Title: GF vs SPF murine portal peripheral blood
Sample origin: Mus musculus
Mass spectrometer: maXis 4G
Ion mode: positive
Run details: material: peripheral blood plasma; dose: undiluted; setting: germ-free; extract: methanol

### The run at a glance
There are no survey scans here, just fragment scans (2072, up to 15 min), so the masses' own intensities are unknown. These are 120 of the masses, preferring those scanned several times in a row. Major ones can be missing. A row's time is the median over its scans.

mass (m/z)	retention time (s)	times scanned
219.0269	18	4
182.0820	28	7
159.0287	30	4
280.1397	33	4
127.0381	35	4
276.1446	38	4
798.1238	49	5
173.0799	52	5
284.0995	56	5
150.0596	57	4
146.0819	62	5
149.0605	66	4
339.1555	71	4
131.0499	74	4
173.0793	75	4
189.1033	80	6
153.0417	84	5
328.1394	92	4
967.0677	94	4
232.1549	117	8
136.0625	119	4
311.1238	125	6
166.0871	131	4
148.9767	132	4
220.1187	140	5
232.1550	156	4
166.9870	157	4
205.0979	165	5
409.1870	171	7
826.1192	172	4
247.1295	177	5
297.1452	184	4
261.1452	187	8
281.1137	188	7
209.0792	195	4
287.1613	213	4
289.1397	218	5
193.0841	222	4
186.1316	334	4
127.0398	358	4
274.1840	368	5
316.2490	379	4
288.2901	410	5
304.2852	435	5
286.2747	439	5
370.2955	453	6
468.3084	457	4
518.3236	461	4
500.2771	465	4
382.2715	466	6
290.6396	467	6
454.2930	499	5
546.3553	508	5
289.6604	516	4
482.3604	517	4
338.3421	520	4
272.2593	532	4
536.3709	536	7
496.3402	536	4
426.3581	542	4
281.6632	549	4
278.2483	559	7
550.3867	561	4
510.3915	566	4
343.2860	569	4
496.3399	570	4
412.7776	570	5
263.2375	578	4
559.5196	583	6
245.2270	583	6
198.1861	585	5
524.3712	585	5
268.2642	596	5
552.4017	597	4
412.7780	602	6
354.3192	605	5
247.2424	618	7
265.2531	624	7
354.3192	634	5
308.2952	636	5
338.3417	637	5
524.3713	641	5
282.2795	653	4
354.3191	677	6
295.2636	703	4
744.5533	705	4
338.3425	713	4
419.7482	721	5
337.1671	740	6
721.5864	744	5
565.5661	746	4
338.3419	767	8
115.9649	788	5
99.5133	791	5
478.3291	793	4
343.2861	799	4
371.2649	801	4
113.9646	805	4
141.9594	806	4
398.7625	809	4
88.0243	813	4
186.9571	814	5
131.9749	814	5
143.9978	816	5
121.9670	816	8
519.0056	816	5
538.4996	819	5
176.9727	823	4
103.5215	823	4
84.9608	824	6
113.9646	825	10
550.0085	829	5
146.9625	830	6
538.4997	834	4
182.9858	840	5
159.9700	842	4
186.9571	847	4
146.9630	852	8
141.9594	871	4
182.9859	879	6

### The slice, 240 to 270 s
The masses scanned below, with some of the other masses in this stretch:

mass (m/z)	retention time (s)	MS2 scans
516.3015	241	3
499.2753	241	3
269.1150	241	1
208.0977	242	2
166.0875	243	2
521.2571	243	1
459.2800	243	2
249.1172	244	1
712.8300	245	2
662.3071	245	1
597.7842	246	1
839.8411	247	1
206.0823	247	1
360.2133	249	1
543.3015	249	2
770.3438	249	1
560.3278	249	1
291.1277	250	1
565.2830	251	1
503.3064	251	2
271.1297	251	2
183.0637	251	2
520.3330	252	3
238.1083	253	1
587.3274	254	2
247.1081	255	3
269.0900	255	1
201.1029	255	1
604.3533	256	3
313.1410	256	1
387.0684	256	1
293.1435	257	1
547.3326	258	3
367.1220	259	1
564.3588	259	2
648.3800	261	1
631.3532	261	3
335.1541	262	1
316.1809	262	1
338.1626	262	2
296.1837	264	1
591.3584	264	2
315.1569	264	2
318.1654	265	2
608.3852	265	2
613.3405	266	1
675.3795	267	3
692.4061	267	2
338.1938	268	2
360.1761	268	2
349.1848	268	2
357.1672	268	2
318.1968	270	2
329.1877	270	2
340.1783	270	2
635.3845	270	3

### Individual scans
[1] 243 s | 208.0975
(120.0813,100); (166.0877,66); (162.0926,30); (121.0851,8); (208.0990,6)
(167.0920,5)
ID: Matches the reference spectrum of N-acetylphenylalanine. Formula C11H13NO3, ion [M+H]+, structure CC(=O)NC(Cc1ccccc1)C(=O)O. Belongs to Organic acids and derivatives / Carboxylic acids and derivatives.
Peak formulas, by exact mass: 120.0813 = C8H10N+ phenylalanine immonium | 162.0926 = C10H12NO+ | 166.0877 = C9H12NO2+ | 208.0990 = precursor

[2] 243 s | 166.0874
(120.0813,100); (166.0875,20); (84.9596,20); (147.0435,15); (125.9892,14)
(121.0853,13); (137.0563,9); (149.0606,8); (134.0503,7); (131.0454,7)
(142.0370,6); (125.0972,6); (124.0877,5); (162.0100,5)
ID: By mass alone: 124.0877 C6H10N3+, 120.0813 C8H10N+. Commonly read as 120.0813 (phenylalanine immonium), though other structures fit.

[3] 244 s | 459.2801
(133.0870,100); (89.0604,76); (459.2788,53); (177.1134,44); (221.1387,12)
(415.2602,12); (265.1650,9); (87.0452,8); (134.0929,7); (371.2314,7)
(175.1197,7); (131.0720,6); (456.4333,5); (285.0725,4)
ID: Tentative: decaethylene glycol (C20H42O11, [M+H]+), O(CCOCCOCCO)CCOCCOCCOCCOCCOCCOCCO, or a close isomer. (Organic oxygen compounds / Organooxygen compounds).
Peak formulas, by exact mass: 87.0452 = C4H7O2+ | 89.0604 = C4H9O2+ | 131.0720 = C6H11O3+ | 133.0870 = C6H13O3+ | 177.1134 = C8H17O4+ | 221.1387 = C10H21O5+ | 265.1650 = C12H25O6+ | 371.2314 = C16H35O9+ | 459.2788 = precursor

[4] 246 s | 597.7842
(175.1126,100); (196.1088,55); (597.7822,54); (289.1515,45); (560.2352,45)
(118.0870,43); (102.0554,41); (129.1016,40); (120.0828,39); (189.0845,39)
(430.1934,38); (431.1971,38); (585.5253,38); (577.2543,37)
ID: By mass alone: 118.0870 C5H12NO2+, 102.0554 C4H8NO2+.

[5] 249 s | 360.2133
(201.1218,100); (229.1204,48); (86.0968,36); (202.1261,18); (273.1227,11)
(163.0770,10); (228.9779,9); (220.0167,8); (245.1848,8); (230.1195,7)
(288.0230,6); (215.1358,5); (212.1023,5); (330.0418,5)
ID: Tentative composition C16H30N3O6+.

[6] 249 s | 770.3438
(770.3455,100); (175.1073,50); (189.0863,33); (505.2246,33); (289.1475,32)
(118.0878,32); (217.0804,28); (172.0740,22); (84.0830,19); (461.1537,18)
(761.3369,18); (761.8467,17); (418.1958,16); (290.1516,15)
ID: Unknown.

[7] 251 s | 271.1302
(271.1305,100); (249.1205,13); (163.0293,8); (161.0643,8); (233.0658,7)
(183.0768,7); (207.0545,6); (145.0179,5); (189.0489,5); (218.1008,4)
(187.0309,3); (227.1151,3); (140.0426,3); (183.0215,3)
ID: No annotation.

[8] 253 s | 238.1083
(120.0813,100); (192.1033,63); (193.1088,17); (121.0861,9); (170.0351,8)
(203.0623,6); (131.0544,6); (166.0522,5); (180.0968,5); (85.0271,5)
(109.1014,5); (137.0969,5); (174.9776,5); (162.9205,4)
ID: Tentatively N-lactoyl-phenylalanine, CC(O)C(=O)NC(Cc1ccccc1)C(=O)O (C12H15NO4, [M+H]+). Likely class: Carboxylic acids and derivatives. This scan alone may not settle the call.
Peak formulas, by exact mass: 109.1014 = C8H13+ | 120.0813 = C8H10N+ | 137.0969 = C9H13O+ | 192.1033 = C11H14NO2+
Chance of each structure for C12H15NO4 [M+H]+: N-lactoyl-phenylalanine, CC(O)C(=O)NC(Cc1ccccc1)C(=O)O: 0.57 | 3-hydroxypropionyl phenylalanine, O=C(CCO)NC(Cc1ccccc1)C(=O)O: 0.06 | not listed: 0.37

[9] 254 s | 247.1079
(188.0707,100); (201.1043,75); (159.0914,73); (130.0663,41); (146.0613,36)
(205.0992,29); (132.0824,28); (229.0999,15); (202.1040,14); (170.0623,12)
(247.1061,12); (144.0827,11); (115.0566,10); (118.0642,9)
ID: Tentatively Indolelactic acid, O=C(O)C(O)Cc1c[nH]c2ccccc12 (C11H11NO3, [M+CH3CN+H]+). This ion alone may not settle the call.
Peak formulas, by exact mass: 130.0663 = C9H8N+ | 132.0824 = C9H10N+ | 146.0613 = C9H8NO+ | 188.0707 = C11H10NO2+ | 201.1043 = C12H13N2O+ | 205.0992 = C11H13N2O2+

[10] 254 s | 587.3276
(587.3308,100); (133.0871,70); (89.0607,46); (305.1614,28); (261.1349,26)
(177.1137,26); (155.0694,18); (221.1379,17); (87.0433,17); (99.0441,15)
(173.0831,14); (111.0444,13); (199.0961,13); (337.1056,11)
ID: The ion is C26H51O14+. This ion alone may not settle the call.
Peak formulas, by exact mass: 89.0607 = C4H9O2+ | 99.0441 = C5H7O2+ | 111.0444 = C6H7O2+ | 133.0871 = C6H13O3+ | 177.1137 = C8H17O4+ | 261.1349 = C12H21O6+ | 305.1614 = C14H25O7+ | 587.3308 = precursor

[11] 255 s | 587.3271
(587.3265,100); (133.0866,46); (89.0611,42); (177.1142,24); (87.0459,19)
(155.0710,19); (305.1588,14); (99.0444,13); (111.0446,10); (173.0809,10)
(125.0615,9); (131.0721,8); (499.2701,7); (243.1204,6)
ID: By mass alone: 133.0866 C6H13O3+, 111.0446 C6H7O2+. Commonly read as 133.0866 (polyethylene glycol unit), though other structures fit.

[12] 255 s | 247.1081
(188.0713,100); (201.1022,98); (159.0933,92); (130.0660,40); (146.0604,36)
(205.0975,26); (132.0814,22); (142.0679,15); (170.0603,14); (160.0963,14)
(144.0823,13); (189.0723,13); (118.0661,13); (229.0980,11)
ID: [M+H]+, C13H14N2O3, CC(O)=NC(Cc1c[nH]c2ccccc12)C(=O)O, N-Acetyltryptophan [level 2]. Class: Organic acids and derivatives / Carboxylic acids and derivatives.
Peak formulas, by exact mass: 118.0661 = C8H8N+ (*c1c[nH]c2ccccc12) | 130.0660 = C9H8N+ indolylmethyl (quinolinium) | 132.0814 = C9H10N+ (*Cc1c[nH]c2ccccc12) | 144.0823 = C10H10N+ | 146.0604 = C9H8NO+ | 159.0933 = C10H11N2+ tryptophan immonium | 170.0603 = C11H8NO+ | 188.0713 = C11H10NO2+ (*C(Cc1c[nH]c2ccccc12)C(=O)O) | 205.0975 = C11H13N2O2+ | 229.0980 = C13H13N2O2+

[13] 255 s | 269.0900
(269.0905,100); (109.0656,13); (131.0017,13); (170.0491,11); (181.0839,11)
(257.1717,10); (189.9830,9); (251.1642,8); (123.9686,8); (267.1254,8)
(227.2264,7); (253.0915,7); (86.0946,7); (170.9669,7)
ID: Appears at about the same time as scan 12, and together they fit one molecule, C13H14N2O3, as [M+H]+ there and [M+Na]+ here. That would make the ion C13H14N2NaO3+.

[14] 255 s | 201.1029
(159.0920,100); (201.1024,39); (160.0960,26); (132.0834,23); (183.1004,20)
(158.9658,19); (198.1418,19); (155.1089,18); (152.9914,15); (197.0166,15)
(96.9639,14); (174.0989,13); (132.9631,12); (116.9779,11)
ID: Tentative composition C12H13N2O+. This spectrum alone may not be enough to confirm it. Much of the strong signal is not assigned to this ion.

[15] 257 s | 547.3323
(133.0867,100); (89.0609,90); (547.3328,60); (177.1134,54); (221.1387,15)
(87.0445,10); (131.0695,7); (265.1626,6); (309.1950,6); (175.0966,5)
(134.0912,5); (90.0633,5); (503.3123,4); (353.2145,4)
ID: Likely dodecaethylene glycol, OCCOCCOCCOCCOCCOCCOCCOCCOCCOCCOCCOCCO (C24H50O13, [M+H]+). Likely class: Organooxygen compounds.
Peak formulas, by exact mass: 87.0445 = C4H7O2+ | 89.0609 = C4H9O2+ (*CCOCCO) | 133.0867 = C6H13O3+ (*CCOCCOCCO) | 175.0966 = C8H15O4+ | 177.1134 = C8H17O4+ (*CCOCCOCCOCCO) | 221.1387 = C10H21O5+ (*CCOCCOCCOCCOCCO) | 547.3328 = precursor
Chance of each structure for C24H50O13 [M+H]+: dodecaethylene glycol, OCCOCCOCCOCCOCCOCCOCCOCCOCCOCCOCCOCCO: 0.71 | not listed: 0.29

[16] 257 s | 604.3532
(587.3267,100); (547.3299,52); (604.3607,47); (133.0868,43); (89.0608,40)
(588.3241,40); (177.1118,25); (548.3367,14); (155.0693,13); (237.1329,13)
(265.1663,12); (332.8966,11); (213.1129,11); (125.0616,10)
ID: The ion is C26H54NO14+. This scan alone may not settle the call.

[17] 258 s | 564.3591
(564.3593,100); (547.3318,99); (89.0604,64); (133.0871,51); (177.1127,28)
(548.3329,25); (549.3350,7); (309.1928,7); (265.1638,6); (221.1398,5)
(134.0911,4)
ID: Appears at about the same time as scan 15, and the two masses fit one molecule, C24H50O13, as [M+H]+ there and [M+NH4]+ here. Best structure, with high confidence: dodecaethylene glycol, OCCOCCOCCOCCOCCOCCOCCOCCOCCOCCOCCOCCO (C24H50O13, [M+NH4]+). Likely class: Organooxygen compounds.
Peak formulas, by exact mass: 89.0604 = C4H9O2+ (*CCOCCO) | 133.0871 = C6H13O3+ (*CCOCCOCCO) | 177.1127 = C8H17O4+ (*CCOCCOCCOCCO) | 221.1398 = C10H21O5+ (*CCOCCOCCOCCOCCO) | 309.1928 = C14H29O7+ (*CCOCCOCCOCCOCCOCCOCCO) | 564.3593 = precursor
Chance of each structure for C24H50O13 [M+NH4]+: dodecaethylene glycol, OCCOCCOCCOCCOCCOCCOCCOCCOCCOCCOCCOCCO: 0.96 | not listed: 0.04

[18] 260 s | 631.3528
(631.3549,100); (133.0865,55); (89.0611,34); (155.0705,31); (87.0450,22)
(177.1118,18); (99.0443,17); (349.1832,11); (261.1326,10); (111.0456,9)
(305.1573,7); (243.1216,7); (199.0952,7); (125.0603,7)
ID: Likely formula C28H54O15 ([M+H]+, ion C28H55O15+). This scan alone may not settle the call.
Peak formulas, by exact mass: 87.0450 = C4H7O2+ | 89.0611 = C4H9O2+ | 99.0443 = C5H7O2+ | 111.0456 = C6H7O2+ | 125.0603 = C7H9O2+ | 133.0865 = C6H13O3+ | 155.0705 = C8H11O3+ | 631.3549 = precursor

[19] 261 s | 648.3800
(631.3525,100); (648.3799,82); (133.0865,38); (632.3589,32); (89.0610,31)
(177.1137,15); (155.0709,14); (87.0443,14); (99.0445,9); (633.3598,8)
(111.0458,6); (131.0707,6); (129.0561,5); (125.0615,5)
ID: Elutes with scan 18, and the two masses fit one molecule, C28H54O15, as [M+H]+ there and [M+NH4]+ here. Without that clue: By mass alone: 89.0610 C4H9O2+, 87.0443 C4H7O2+. Commonly read as 89.0610 (polyethylene glycol unit), though other structures fit.

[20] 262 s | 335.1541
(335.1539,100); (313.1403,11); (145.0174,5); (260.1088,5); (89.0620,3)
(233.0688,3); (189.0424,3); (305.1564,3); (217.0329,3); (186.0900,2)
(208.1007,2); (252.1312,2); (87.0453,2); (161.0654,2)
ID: By mass alone: 87.0453 C4H7O2+.

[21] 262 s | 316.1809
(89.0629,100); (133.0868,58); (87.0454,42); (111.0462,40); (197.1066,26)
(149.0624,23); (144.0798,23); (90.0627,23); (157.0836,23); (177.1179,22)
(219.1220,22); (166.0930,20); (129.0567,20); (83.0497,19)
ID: By mass alone: 87.0454 C4H7O2+, 83.0497 C5H7O+.

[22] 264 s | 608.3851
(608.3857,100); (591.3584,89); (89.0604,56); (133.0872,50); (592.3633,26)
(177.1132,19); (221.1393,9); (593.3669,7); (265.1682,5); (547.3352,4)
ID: The ion is C26H58NO14+. Likely class: Organooxygen compounds.
Peak formulas, by exact mass: 89.0604 = C4H9O2+ | 133.0872 = C6H13O3+ | 177.1132 = C8H17O4+ | 221.1393 = C10H21O5+ | 547.3352 = C24H51O13+ | 608.3857 = precursor

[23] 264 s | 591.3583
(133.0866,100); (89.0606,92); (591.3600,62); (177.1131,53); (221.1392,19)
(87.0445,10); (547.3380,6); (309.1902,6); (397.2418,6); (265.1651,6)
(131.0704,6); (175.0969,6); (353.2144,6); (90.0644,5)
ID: C26H54O14, [M+H]+: HO-PEG13-OH or an isomer (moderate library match). OCCOCCOCCOCCOCCOCCOCCOCCOCCOCCOCCOCCOCCO.
Peak formulas, by exact mass: 87.0445 = C4H7O2+ | 89.0606 = C4H9O2+ | 131.0704 = C6H11O3+ | 133.0866 = C6H13O3+ | 175.0969 = C8H15O4+ | 177.1131 = C8H17O4+ | 221.1392 = C10H21O5+ | 265.1651 = C12H25O6+ | 591.3600 = precursor

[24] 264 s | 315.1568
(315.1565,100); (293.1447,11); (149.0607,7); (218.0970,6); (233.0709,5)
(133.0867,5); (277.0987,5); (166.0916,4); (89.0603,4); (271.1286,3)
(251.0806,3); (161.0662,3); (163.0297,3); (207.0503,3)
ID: By mass alone: 133.0867 C6H13O3+, 89.0603 C4H9O2+. Commonly read as 133.0867 (polyethylene glycol unit), 89.0603 (polyethylene glycol unit), though other structures fit.

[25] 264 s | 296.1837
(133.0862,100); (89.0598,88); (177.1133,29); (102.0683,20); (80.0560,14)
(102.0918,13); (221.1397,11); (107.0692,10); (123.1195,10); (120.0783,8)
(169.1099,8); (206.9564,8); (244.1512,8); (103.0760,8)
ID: By mass alone: 103.0760 C5H11O2+, 89.0598 C4H9O2+. Commonly read as 89.0598 (polyethylene glycol unit), though other structures fit.

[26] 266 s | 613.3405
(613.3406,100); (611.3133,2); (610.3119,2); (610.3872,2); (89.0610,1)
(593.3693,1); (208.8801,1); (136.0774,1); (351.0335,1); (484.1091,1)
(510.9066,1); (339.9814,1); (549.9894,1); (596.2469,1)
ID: Appears at about the same time as scan 23, and together they fit one molecule, C26H54O14, as [M+H]+ there and [M+Na]+ here. So this ion is probably C26H54NaO14+.

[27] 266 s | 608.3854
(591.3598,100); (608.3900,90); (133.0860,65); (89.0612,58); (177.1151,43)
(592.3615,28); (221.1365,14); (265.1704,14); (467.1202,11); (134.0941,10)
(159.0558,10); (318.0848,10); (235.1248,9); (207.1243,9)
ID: Comes out with scan 23, and together they fit one molecule, C26H54O14, as [M+H]+ there and [M+NH4]+ here. So this ion is probably C26H58NO14+.
Peak formulas, by exact mass: 89.0612 = C4H9O2+ | 133.0860 = C6H13O3+ | 177.1151 = C11H15NO+• | 207.1243 = C9H19O5+ | 591.3598 = C26H55O14+ | 608.3900 = precursor

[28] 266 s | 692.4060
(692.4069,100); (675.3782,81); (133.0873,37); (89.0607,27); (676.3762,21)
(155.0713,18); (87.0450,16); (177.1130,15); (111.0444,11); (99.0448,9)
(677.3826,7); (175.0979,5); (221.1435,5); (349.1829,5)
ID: The ion is C30H62NO16+.
Peak formulas, by exact mass: 87.0450 = C4H7O2+ | 89.0607 = C4H9O2+ | 99.0448 = C5H7O2+ | 111.0444 = C6H7O2+ | 133.0873 = C6H13O3+ | 155.0713 = C8H11O3+ | 175.0979 = C8H15O4+ | 177.1130 = C8H17O4+ | 349.1829 = C23H25O3+ | 676.3762 = C29H58NO16+ | 692.4069 = precursor

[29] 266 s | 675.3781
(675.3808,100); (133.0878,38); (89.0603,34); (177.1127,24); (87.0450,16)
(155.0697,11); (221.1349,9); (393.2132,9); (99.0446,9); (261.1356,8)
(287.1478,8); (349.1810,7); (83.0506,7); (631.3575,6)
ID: Tentative composition C30H59O16+. This scan alone may not settle the call.
Peak formulas, by exact mass: 83.0506 = C5H7O+ | 87.0450 = C4H7O2+ | 89.0603 = C4H9O2+ | 99.0446 = C5H7O2+ | 177.1127 = C8H17O4+ | 221.1349 = C17H17+ | 261.1356 = C12H21O6+ | 349.1810 = C23H25O3+ | 393.2132 = C18H33O9+ | 631.3575 = C28H55O15+ | 675.3808 = precursor
Chance of each structure for C30H58O16 [M+H]+: COC(=O)CCOCCOCCOCCOCCOCCOCCOCCOCCOCCOCCOCCOCCC(=O)OC: 0.10 | O=C(O)CCCCC(=O)OCCOCCOCCOCCOCCOCCOCCOCCOCCOCCOCCOCCO: 0.03 | not listed: 0.87

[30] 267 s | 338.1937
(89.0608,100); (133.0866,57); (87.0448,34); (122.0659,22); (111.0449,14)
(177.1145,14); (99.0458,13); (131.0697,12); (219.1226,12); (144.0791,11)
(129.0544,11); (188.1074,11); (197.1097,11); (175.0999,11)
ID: By mass alone: 133.0866 C6H13O3+, 111.0449 C6H7O2+, 89.0608 C4H9O2+, 87.0448 C4H7O2+. Commonly read as 133.0866 (polyethylene glycol unit), 89.0608 (polyethylene glycol unit), though other structures fit.

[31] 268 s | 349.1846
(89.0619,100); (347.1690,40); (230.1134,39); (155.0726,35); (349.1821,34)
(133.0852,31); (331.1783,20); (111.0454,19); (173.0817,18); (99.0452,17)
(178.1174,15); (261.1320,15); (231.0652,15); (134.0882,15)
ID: By mass alone: 111.0454 C6H7O2+, 99.0452 C5H7O2+.

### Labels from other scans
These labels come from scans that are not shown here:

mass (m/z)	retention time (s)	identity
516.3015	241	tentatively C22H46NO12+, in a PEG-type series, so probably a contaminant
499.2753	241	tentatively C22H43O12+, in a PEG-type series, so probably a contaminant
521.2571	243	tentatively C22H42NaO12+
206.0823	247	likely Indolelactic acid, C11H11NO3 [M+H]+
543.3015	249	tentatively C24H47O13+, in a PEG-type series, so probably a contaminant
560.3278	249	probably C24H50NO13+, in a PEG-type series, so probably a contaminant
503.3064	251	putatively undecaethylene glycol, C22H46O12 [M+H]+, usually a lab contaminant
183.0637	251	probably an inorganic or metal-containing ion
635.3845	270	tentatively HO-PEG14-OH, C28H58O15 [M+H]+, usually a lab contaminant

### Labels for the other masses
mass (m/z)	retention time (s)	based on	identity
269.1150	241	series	probably an ethoxylated polymer, one of a series 44.026 Da apart in neutral mass
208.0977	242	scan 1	putatively N-acetylphenylalanine, C11H13NO3 [M+H]+
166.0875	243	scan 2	not assigned
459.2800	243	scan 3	tentatively decaethylene glycol or an isomer, C20H42O11 [M+H]+, usually a lab contaminant
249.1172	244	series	probably an ethoxylated polymer, one of a series 44.026 Da apart in neutral mass
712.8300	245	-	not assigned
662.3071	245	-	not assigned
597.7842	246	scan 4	not assigned
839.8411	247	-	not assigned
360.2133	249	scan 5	tentatively C16H30N3O6+
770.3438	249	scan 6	not assigned
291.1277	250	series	probably an ethoxylated polymer, one of a series 44.026 Da apart in neutral mass
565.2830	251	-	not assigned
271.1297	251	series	probably an ethoxylated polymer, one of a series 44.026 Da apart in neutral mass
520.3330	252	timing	probably [M+NH4]+ of the molecule that gives 503.3064 (putatively undecaethylene glycol), usually a lab contaminant
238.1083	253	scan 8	tentatively N-lactoyl-phenylalanine, C12H15NO4 [M+H]+
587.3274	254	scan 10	probably C26H51O14+, in a PEG-type series, so probably a contaminant
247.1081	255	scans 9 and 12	putatively N-Acetyltryptophan, C13H14N2O3 [M+H]+
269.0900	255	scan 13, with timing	probably [M+Na]+ of the molecule that gives 247.1081 (putatively N-Acetyltryptophan)
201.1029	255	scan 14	tentatively C12H13N2O+ (the spectrum may be mixed)
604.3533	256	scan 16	probably C26H54NO14+, in a PEG-type series, so probably a contaminant
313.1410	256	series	probably an ethoxylated polymer, one of a series 44.026 Da apart in neutral mass
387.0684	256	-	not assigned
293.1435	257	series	probably an ethoxylated polymer, one of a series 44.026 Da apart in neutral mass
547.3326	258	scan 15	likely dodecaethylene glycol, C24H50O13 [M+H]+, usually a lab contaminant
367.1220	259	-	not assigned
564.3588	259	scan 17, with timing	probably [M+NH4]+ of the molecule that gives 547.3326 (likely dodecaethylene glycol), usually a lab contaminant
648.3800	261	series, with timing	probably [M+NH4]+ of the molecule that gives 631.3532 (C28H54O15), in a PEG-type series, so probably a contaminant
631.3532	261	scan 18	probably C28H54O15 [M+H]+, in a PEG-type series, so probably a contaminant
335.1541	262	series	probably an ethoxylated polymer, one of a series 44.026 Da apart in neutral mass
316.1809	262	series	probably an ethoxylated polymer, one of a series 44.026 Da apart in neutral mass
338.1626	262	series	probably an ethoxylated polymer, one of a series 44.026 Da apart in neutral mass
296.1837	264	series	probably an ethoxylated polymer, one of a series 44.026 Da apart in neutral mass
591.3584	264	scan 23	tentatively HO-PEG13-OH or an isomer, C26H54O14 [M+H]+, usually a lab contaminant
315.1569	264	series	probably an ethoxylated polymer, one of a series 44.026 Da apart in neutral mass
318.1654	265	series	probably an ethoxylated polymer, one of a series 44.026 Da apart in neutral mass
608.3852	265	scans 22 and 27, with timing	probably [M+NH4]+ of the molecule that gives 591.3584 (tentatively HO-PEG13-OH or an isomer), usually a lab contaminant
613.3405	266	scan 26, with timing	probably [M+Na]+ of the molecule that gives 591.3584 (tentatively HO-PEG13-OH or an isomer), usually a lab contaminant
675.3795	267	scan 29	tentatively C30H59O16+, in a PEG-type series, so probably a contaminant
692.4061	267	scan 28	C30H62NO16+, in a PEG-type series, so probably a contaminant
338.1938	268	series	probably an ethoxylated polymer, one of a series 44.026 Da apart in neutral mass
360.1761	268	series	probably an ethoxylated polymer, one of a series 44.026 Da apart in neutral mass
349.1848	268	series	probably an ethoxylated polymer, one of a series 44.026 Da apart in neutral mass
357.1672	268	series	probably an ethoxylated polymer, one of a series 44.026 Da apart in neutral mass
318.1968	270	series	probably an ethoxylated polymer, one of a series 44.026 Da apart in neutral mass
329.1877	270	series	probably an ethoxylated polymer, one of a series 44.026 Da apart in neutral mass
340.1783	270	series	probably an ethoxylated polymer, one of a series 44.026 Da apart in neutral mass

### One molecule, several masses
- At 251 s, 2 masses probably come from one molecule, putatively undecaethylene glycol (C22H46O12), usually a lab contaminant: 503.3064 [M+H]+ and 520.3330 [M+NH4]+.
- At 255 s, 2 masses probably come from one molecule, putatively N-Acetyltryptophan (C13H14N2O3): 247.1081 [M+H]+ and 269.0900 [M+Na]+.
- At 258 s, 2 masses probably come from one molecule, likely dodecaethylene glycol (C24H50O13), usually a lab contaminant: 547.3326 [M+H]+ and 564.3588 [M+NH4]+.
- At 261 s, 2 masses probably come from one molecule, C28H54O15, in a PEG-type series, so probably a contaminant: 631.3532 [M+H]+ and 648.3800 [M+NH4]+.
- At 264 s, 3 masses probably come from one molecule, tentatively HO-PEG13-OH or an isomer (C26H54O14), usually a lab contaminant: 591.3584 [M+H]+, 613.3405 [M+Na]+ and 608.3852 [M+NH4]+.